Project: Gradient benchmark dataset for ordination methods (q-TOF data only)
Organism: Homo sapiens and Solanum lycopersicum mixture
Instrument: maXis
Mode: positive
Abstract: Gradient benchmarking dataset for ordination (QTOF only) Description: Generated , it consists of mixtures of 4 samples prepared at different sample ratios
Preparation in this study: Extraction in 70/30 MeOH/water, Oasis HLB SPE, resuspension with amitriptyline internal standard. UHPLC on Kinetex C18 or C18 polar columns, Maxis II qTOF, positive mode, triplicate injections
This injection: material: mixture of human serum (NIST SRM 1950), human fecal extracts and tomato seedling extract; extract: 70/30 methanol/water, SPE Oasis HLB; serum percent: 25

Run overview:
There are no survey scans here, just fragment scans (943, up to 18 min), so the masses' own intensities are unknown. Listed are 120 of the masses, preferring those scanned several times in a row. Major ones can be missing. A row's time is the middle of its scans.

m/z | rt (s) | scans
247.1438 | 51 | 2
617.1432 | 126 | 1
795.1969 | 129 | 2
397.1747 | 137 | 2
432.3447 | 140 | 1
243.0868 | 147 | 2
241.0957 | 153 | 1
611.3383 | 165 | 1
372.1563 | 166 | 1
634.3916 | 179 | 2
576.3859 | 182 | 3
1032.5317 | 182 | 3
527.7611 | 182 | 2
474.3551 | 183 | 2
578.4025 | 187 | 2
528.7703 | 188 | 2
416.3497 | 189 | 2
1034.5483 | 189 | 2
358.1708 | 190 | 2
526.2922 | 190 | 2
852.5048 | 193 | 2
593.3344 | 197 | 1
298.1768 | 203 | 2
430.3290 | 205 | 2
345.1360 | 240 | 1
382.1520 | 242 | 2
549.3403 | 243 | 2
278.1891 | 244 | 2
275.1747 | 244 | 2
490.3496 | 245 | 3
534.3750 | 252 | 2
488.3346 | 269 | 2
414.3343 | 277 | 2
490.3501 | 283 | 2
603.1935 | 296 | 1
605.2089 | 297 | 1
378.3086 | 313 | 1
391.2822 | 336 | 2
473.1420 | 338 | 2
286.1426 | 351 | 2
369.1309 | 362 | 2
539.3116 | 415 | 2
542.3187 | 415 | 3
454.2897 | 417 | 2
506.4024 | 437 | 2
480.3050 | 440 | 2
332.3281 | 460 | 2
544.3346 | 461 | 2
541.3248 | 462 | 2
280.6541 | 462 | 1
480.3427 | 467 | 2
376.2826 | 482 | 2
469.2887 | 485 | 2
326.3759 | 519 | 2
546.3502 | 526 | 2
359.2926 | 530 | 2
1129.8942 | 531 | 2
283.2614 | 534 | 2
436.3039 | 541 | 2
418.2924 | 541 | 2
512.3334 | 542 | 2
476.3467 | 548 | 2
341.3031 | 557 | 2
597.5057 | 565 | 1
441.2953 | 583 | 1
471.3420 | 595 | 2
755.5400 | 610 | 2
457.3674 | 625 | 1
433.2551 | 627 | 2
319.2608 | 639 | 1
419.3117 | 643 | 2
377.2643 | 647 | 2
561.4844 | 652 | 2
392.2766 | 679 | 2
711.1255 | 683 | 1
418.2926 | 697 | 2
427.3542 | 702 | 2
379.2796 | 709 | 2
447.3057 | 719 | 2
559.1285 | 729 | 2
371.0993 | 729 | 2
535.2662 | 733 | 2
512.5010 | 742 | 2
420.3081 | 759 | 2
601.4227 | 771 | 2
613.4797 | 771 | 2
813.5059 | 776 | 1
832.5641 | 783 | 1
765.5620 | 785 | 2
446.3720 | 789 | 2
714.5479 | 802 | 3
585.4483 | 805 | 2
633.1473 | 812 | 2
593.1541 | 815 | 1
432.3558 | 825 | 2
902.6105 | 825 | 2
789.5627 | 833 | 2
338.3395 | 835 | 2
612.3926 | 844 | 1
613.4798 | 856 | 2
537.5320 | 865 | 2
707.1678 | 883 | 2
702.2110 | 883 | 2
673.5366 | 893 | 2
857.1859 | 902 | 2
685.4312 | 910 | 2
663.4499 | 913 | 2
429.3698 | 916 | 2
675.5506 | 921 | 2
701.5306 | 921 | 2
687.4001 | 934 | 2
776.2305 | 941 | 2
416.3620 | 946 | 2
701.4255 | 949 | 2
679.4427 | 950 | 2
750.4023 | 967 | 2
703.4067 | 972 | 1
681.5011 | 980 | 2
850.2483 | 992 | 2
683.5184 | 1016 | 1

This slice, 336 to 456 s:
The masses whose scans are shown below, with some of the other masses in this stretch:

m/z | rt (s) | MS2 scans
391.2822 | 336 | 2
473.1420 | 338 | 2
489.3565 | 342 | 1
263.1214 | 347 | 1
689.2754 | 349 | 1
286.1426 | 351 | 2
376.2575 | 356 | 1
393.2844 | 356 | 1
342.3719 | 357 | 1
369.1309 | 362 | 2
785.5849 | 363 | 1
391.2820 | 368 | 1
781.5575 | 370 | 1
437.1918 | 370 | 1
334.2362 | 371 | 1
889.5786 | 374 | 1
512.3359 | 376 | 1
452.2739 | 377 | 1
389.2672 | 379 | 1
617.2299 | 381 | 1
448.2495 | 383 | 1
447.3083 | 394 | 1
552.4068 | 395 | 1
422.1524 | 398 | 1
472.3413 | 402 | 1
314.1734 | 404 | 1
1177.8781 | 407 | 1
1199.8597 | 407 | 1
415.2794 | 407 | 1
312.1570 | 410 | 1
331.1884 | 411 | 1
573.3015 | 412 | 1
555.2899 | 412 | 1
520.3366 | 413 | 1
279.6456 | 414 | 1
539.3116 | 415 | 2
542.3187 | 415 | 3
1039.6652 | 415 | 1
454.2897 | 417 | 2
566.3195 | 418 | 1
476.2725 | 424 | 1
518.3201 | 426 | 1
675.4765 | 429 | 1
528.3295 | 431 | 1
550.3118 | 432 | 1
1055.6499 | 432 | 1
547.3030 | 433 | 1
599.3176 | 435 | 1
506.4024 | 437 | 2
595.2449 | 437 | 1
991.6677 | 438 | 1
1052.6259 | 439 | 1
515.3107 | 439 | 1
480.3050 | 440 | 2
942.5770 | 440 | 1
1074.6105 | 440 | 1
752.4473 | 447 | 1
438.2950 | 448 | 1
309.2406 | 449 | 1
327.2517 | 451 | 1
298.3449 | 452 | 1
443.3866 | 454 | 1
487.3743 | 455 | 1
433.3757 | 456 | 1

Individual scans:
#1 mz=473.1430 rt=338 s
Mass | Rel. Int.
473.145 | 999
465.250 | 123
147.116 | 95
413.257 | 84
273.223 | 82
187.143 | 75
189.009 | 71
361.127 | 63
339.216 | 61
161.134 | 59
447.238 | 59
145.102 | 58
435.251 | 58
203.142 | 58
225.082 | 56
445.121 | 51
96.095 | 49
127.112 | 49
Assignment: The ion is C22H27ClN2NaO6+. Another ion of the same compound would help confirm this.

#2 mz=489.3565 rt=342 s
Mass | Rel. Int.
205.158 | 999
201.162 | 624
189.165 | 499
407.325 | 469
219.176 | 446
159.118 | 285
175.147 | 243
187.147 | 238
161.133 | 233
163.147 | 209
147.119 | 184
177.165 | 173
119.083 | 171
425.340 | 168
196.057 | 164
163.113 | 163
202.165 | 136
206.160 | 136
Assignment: Precursor loses CH2O2 + H2O to 425.340. Best ion formula, uncertain: C30H49O5+. A better scan would help confirm this.

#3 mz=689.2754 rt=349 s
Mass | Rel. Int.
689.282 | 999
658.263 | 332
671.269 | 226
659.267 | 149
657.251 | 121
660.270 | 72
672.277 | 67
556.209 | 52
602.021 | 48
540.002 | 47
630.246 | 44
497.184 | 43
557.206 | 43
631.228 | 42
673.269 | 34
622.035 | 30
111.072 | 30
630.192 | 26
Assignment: Precursor loses H2O to 671.269, CH4O to 657.251. No formula scored well. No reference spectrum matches.

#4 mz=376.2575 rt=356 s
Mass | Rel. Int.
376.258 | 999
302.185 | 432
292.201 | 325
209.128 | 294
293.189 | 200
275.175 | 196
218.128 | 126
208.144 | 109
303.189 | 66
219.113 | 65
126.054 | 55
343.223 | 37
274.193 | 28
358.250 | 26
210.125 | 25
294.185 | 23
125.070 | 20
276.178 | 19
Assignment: Fragment formulas: 302.185 C17H24N3O2+, 292.201 C16H26N3O2+. [M+H]+ of C21H33N3O3; a weak lead is CC(C)(C)C(=O)Nc1cc(NC(=O)C(C)(C)C)cc(NC(=O)C(C)(C)C)c1 or something close to it. (p = 0.52). Likely class: Benzene and substituted derivatives.
Possible structures for C21H33N3O3 [M+H]+ (probability): CC(C)(C)C(=O)Nc1cc(NC(=O)C(C)(C)C)cc(NC(=O)C(C)(C)C)c1, p=0.41 | not listed, p=0.59

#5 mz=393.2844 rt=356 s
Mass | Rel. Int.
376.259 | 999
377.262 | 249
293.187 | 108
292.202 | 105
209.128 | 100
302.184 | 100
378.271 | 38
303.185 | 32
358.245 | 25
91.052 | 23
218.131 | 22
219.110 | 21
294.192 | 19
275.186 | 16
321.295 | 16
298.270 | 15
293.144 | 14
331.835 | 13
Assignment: Appears at about the same time as scan 4, and the two masses fit one molecule, C21H33N3O3, as [M+H]+ there and [M+NH4]+ here. Precursor loses NH3 to 376.259. Assigned product ions: 376.259 C21H34N3O3+, 293.187 C16H25N2O3+, 292.202 C16H26N3O2+, 209.128 C11H17N2O2+. [M+NH4]+ of C21H33N3O3; a weak lead is CC(C)(C)C(=O)Nc1cc(NC(=O)C(C)(C)C)cc(NC(=O)C(C)(C)C)c1 or something close to it. (p = 0.52). Likely class: Benzene and substituted derivatives.
Possible structures for C21H33N3O3 [M+NH4]+ (probability): CC(C)(C)C(=O)Nc1cc(NC(=O)C(C)(C)C)cc(NC(=O)C(C)(C)C)c1, p=0.39 | N-[3,5-bis(2-methylbutanoylamino)phenyl]-2-methylbutanamide, CCC(C)C(=O)Nc1cc(NC(=O)C(C)CC)cc(NC(=O)C(C)CC)c1, p=0.05 | not listed, p=0.56

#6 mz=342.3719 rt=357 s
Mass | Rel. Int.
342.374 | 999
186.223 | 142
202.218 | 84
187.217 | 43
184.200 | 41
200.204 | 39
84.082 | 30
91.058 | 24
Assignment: The ion is C22H48NO+. A better scan would help confirm this.

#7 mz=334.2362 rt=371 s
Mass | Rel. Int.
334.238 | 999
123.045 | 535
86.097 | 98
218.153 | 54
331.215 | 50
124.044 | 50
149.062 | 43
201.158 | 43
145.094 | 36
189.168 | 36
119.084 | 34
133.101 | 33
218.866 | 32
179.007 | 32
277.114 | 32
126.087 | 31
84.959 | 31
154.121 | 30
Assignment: Assigned ions: 218.153 C14H20NO+, 123.045 C7H7O2+, 86.097 C5H12N+. Ion C20H32NO3+, likely [M+H]+ of C20H31NO3; structure open. (p = 0.74).
Possible structures for C20H31NO3 [M+H]+ (probability): O=C(CCCCCCCCc1ccc(O)c(O)c1)N1CCCCC1 (in silico), p=0.15 | CCCCN1CCC2CCCCC2(O)C1Cc1ccc(O)c(O)c1, p=0.03 | not listed, p=0.82

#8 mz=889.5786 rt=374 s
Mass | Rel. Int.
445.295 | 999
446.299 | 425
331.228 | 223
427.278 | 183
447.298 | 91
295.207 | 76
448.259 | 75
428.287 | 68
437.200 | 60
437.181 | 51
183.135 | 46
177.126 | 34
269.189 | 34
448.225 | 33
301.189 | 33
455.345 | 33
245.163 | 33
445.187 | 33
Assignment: Fragments: 445.295 C27H41O5+, 437.181 C22H29O9+, 331.228 C21H31O3+. Best ion formula, uncertain: C54H81O10+. (p = 0.77)

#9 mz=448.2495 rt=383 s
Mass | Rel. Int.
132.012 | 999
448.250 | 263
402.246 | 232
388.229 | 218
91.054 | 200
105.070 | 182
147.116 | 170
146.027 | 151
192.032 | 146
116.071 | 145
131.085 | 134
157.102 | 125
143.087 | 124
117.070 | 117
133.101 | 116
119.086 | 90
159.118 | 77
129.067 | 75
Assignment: Precursor loses CH2O2 to 402.246, C2H4O2 to 388.229. By mass alone: 147.116 C11H15+, 131.085 C10H11+, 116.071 C5H10NO2+, 105.070 C8H9+, 91.054 C7H7+. Often a marker: 91.054 (benzyl or tropylium); isomers are possible. No formula scored well. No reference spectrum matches.

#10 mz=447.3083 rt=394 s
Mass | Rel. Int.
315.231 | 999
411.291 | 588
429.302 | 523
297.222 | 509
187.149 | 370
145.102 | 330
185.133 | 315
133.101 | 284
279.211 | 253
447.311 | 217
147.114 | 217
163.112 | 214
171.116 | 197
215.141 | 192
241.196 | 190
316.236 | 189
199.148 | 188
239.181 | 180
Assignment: By mass alone: 171.116 C13H15+, 163.112 C11H15O+, 133.101 C10H13+. No formula scored well. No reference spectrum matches.

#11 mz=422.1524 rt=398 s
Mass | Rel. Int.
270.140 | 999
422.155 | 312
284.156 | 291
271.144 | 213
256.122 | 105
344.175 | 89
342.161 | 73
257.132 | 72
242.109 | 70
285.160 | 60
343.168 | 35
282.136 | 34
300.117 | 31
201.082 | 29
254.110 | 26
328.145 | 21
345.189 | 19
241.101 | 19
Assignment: Assigned product ions: 284.156 C17H19FN3+, 270.140 C16H17FN3+. [M+H]+ of C20H24FN3O4S; a weak lead is CC(C)c1nc(N(C)S(C)(=O)=O)nc(-c2ccc(F)cc2)c1C=CC1OCCO1 or something close to it. (p = 0.52)

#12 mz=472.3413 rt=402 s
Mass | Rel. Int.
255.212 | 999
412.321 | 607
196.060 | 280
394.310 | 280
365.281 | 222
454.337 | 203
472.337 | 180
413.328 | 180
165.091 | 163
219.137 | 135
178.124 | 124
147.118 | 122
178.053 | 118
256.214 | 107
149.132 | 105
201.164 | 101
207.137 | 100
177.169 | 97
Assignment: Precursor loses C2H4O2 to 412.321. Fragments: 412.321 C27H42NO2+, 394.310 C27H40NO+, 196.060 C9H10NO4+. The ion is C29H46NO4+. (p = 0.96)

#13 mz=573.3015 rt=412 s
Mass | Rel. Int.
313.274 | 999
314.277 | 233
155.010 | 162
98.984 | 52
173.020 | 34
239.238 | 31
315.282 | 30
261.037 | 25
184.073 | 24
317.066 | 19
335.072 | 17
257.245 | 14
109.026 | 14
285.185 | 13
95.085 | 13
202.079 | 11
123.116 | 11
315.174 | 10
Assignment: Probably LPI 16:0, C25H49O12P, as [M+H]+. (p = 0.90)

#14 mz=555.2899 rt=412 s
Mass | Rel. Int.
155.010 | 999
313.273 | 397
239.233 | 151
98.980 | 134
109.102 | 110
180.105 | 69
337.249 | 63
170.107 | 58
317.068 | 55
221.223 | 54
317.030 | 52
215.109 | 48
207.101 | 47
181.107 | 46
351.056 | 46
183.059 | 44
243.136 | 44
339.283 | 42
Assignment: Comes out with scan 13, and the two masses fit one molecule, C25H49O12P, as [M+H]+ there and [M+H-H2O]+ here. Probably LPI 16:0, C25H49O12P, as [M+H-H2O]+. A better scan would help confirm this. (p = 0.70)

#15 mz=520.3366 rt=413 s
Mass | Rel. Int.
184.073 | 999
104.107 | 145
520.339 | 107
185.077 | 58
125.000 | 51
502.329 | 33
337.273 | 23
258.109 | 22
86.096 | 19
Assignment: Assigned ions: 184.073 C5H15NO4P+, 125.000 C2H6O4P+, 104.107 C5H14NO+. Level 3: LPC 18:2 | C26H50NO7P | [M+H]+.

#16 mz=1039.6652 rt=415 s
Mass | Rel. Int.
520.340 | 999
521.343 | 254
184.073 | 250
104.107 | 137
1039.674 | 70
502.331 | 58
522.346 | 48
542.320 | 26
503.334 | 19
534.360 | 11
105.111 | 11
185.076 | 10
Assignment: Appears at about the same time as scan 15, and the two masses fit one molecule, C26H50NO7P, as [M+H]+ there and [2M+H]+ here. So this ion is probably C52H101N2O14P2+.

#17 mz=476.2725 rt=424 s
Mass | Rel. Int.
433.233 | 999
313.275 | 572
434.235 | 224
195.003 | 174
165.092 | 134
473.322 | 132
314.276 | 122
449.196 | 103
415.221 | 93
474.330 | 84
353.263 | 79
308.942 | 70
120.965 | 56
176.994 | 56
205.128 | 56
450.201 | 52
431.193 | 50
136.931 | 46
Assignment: Fragment formulas: 433.233 C19H39NaO7P+, 313.275 C19H37O3+, 195.003 C3H9NaO6P+. A weak lead: LPE 16:0, C21H44NO7P, [M+Na]+. (p = 0.56)

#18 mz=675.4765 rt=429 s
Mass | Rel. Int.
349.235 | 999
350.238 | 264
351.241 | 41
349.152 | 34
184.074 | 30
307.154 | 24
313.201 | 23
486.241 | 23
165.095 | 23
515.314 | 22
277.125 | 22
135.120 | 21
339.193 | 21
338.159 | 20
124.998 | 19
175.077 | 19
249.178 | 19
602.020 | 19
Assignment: Best ion formula, uncertain: C38H68NaO8+. (p = 0.64)

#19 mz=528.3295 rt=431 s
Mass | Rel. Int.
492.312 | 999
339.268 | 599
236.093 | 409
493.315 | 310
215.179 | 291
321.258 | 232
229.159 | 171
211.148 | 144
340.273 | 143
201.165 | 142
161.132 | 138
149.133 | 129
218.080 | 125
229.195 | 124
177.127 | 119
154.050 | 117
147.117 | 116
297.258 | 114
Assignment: The ion is C31H46NO6+. (p = 0.98) Likely class: Steroids and steroid derivatives.

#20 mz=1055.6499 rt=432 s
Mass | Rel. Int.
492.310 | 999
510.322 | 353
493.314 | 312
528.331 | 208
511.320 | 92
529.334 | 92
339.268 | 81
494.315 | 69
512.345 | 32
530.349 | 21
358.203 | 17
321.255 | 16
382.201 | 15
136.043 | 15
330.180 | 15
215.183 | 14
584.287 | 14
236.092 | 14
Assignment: Assigned product ions: 510.322 C31H44NO5+, 492.310 C31H42NO4+, 339.268 C24H35O+. The ion is C62H91N2O12+. (p = 0.92)

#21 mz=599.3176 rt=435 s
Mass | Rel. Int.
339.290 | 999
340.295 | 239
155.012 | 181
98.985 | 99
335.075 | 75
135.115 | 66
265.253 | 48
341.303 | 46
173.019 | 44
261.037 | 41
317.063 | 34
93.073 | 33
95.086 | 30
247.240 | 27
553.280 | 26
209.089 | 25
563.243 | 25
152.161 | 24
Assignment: Fragments: 341.303 C21H41O3+, 339.290 C21H39O3+, 335.075 C9H20O11P+, 265.253 C18H33O+. Ion C27H52O12P+, likely [M+H]+ of C27H51O12P; structure open. (p = 0.96) Likely class: Glycerophospholipids.

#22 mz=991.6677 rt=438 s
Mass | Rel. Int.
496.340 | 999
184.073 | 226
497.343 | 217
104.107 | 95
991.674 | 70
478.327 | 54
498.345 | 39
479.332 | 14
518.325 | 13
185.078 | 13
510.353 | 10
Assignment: Fragments: 478.327 C24H49NO6P+, 184.073 C5H15NO4P+, 104.107 C5H14NO+. The ion is C48H101N2O14P2+. (p = 0.98) Likely class: Glycerophospholipids.

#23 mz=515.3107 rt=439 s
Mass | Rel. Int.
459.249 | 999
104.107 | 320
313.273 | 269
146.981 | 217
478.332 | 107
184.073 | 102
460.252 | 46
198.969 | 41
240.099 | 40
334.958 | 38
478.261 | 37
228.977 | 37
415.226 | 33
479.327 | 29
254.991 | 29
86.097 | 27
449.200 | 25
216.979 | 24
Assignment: Precursor loses C4H8 to 459.249. By mass alone: 104.107 C5H14NO+. Often a marker: 104.107 (choline); isomers are possible. No formula scored well. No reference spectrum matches.

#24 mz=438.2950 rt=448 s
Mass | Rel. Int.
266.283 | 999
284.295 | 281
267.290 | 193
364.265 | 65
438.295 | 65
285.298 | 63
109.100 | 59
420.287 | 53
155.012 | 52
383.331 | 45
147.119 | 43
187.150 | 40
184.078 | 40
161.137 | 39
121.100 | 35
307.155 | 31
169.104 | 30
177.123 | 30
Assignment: Assigned product ions: 284.295 C18H38NO+, 266.283 C18H36N+. [M+H]+ of C21H44NO6P. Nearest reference: LPE O-16:1; the fit is partial. Double-bond position and branching are not determined. Compound class: ether lysophosphatidylethanolamine.

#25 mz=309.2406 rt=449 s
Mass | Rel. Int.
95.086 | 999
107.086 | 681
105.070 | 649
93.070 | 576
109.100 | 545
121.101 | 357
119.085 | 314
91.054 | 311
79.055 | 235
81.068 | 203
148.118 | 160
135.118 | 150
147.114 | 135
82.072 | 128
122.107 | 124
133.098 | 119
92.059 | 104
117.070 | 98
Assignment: Fragment formulas: 121.101 C9H13+, 109.100 C8H13+, 107.086 C8H11+, 105.070 C8H9+, 95.086 C7H11+, 93.070 C7H9+. The ion is C19H33O3+. (p = 0.99)

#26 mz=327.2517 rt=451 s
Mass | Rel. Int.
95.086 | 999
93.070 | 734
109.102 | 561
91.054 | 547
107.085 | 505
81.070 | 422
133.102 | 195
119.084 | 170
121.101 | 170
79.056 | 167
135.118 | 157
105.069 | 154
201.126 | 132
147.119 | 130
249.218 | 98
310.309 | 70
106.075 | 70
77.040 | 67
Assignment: Fragment formulas: 95.086 C7H11+, 93.070 C7H9+, 91.054 C7H7+. Ion C19H35O4+, likely [M+H]+ of C19H34O4; structure open. (p = 0.79)

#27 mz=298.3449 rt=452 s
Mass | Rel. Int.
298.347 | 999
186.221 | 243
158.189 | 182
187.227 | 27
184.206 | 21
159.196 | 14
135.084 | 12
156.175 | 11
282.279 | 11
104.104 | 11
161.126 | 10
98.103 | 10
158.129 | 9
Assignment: Peaks explained: 186.221 C12H28N+, 184.206 C12H26N+, 158.189 C10H24N+. The ion is C20H44N+. (p = 1.00) Likely class: Organonitrogen compounds.

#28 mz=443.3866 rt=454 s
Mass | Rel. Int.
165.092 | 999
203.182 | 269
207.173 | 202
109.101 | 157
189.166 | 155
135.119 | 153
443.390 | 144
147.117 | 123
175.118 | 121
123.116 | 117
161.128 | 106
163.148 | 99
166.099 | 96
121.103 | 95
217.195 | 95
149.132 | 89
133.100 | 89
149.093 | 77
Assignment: Assigned product ions: 207.173 C14H23O+, 165.092 C10H13O2+, 163.148 C12H19+, 147.117 C11H15+, 123.116 C9H15+, 109.101 C8H13+. The ion is C30H51O2+. (p = 1.00). Likely class: Prenol lipids.
Possible structures (probability): Protopanaxadiol, CC(C)=CCCC(C)(O)C1CCC2(C)C1C(O)CC1C3(C)CCC(O)C(C)(C)C3CCC12C as [M+H-H2O]+, p=0.07 | 3-epi-glochidiol, C=C(C)C1CCC2(C)CCC3(C)C(CCC4C5(C)C(O)CC(O)C(C)(C)C5CCC43C)C12 as [M+H]+, p=0.06 | Uvaol, CC1CCC2(CO)CCC3(C)C(=CCC4C5(C)CCC(O)C(C)(C)C5CCC43C)C2C1C as [M+H]+, p=0.04 | Betulin, C=C(C)C1CCC2(CO)CCC3(C)C(CCC4C5(C)CCC(O)C(C)(C)C5CCC43C)C12 as [M+H]+, p=0.04 | not listed, p=0.79

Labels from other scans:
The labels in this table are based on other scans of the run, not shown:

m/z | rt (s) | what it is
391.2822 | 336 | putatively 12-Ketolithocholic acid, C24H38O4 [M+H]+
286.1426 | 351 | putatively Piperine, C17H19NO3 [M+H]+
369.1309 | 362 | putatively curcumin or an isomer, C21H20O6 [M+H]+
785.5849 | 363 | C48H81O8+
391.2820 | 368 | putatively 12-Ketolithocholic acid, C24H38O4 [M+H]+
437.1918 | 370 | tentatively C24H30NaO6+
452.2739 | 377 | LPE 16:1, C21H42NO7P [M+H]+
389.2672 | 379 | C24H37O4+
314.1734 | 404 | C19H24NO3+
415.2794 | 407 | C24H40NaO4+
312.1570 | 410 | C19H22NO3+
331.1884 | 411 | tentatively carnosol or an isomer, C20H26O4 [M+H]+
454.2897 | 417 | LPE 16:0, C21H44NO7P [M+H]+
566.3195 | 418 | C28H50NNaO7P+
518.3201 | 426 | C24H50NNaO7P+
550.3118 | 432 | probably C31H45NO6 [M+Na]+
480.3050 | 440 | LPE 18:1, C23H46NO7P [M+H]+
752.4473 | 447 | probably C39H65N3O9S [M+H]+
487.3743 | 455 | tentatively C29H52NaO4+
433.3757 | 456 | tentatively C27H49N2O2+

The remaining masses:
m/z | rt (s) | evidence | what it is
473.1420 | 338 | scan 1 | probably C22H27ClN2NaO6+
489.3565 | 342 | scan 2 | tentatively C30H49O5+
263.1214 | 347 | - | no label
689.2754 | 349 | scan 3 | no label
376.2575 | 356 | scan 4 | tentatively CC(C)(C)C(=O)Nc1cc(NC(=O)C(C)(C)C)cc(NC(=O)C(C)(C)C)c1 or an isomer, C21H33N3O3 [M+H]+, usually a lab contaminant
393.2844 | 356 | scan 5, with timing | probably [M+NH4]+ of the molecule that gives 376.2575 (C21H33N3O3), usually a lab contaminant
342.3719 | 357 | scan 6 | probably C22H48NO+
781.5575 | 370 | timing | probably [2M+H]+ of the molecule that gives 391.2820 (putatively 12-Ketolithocholic acid)
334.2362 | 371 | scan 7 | probably C20H31NO3 [M+H]+
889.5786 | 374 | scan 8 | tentatively C54H81O10+
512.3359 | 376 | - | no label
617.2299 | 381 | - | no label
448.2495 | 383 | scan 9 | no label
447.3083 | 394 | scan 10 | no label
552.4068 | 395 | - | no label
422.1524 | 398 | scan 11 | tentatively CC(C)c1nc(N(C)S(C)(=O)=O)nc(-c2ccc(F)cc2)c1C=CC1OCCO1 or an isomer, C20H24FN3O4S [M+H]+
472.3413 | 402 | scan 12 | C29H46NO4+
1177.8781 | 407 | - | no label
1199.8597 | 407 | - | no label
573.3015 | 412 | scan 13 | likely LPI 16:0, C25H49O12P [M+H]+
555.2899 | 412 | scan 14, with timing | probably [M+H-H2O]+ of the molecule that gives 573.3015 (likely LPI 16:0)
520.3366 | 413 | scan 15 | LPC 18:2, C26H50NO7P [M+H]+
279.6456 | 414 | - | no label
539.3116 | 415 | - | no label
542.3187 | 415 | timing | probably [M+Na]+ of the molecule that gives 520.3366 (LPC 18:2)
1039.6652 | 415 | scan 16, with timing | probably [2M+H]+ of the molecule that gives 520.3366 (LPC 18:2)
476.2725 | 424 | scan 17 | tentatively LPE 16:0, C21H44NO7P [M+Na]+
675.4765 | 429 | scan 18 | tentatively C38H68NaO8+
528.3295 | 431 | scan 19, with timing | probably [M+H]+ of the molecule that gives 550.3118 (C31H45NO6)
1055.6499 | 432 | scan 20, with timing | probably [2M+H]+ of the molecule that gives 550.3118 (C31H45NO6)
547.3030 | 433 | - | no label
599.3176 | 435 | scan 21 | probably C27H51O12P [M+H]+
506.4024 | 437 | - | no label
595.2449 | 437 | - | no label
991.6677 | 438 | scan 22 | C48H101N2O14P2+
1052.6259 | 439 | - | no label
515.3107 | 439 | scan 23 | no label
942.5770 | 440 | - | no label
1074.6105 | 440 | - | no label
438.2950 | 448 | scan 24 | tentatively LPE O-16:1 or an isomer, C21H44NO6P [M+H]+
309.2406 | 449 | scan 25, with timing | probably [M+H-H2O]+ of the molecule that gives 327.2517 (C19H34O4)
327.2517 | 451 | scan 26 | probably C19H34O4 [M+H]+
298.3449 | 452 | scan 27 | C20H44N+
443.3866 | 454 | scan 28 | C30H51O2+

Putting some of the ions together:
- At 356 s, 2 masses probably come from one molecule, tentatively CC(C)(C)C(=O)Nc1cc(NC(=O)C(C)(C)C)cc(NC(=O)C(C)(C)C)c1 or an isomer (C21H33N3O3), usually a lab contaminant: 376.2575 [M+H]+ and 393.2844 [M+NH4]+.
- At 368 s, 2 masses probably come from one molecule, putatively 12-Ketolithocholic acid (C24H38O4): 391.2820 [M+H]+ and 781.5575 [2M+H]+.
- At 412 s, 2 masses probably come from one molecule, likely LPI 16:0 (C25H49O12P): 573.3015 [M+H]+ and 555.2899 [M+H-H2O]+.
- At 413 s, 3 masses probably come from one molecule, LPC 18:2 (C26H50NO7P): 520.3366 [M+H]+, 542.3187 [M+Na]+ and 1039.6652 [2M+H]+.
- At 432 s, 3 masses probably come from one molecule, C31H45NO6: 550.3118 [M+Na]+, 528.3295 [M+H]+ and 1055.6499 [2M+H]+.
- At 451 s, 2 masses probably come from one molecule, C19H34O4: 327.2517 [M+H]+ and 309.2406 [M+H-H2O]+.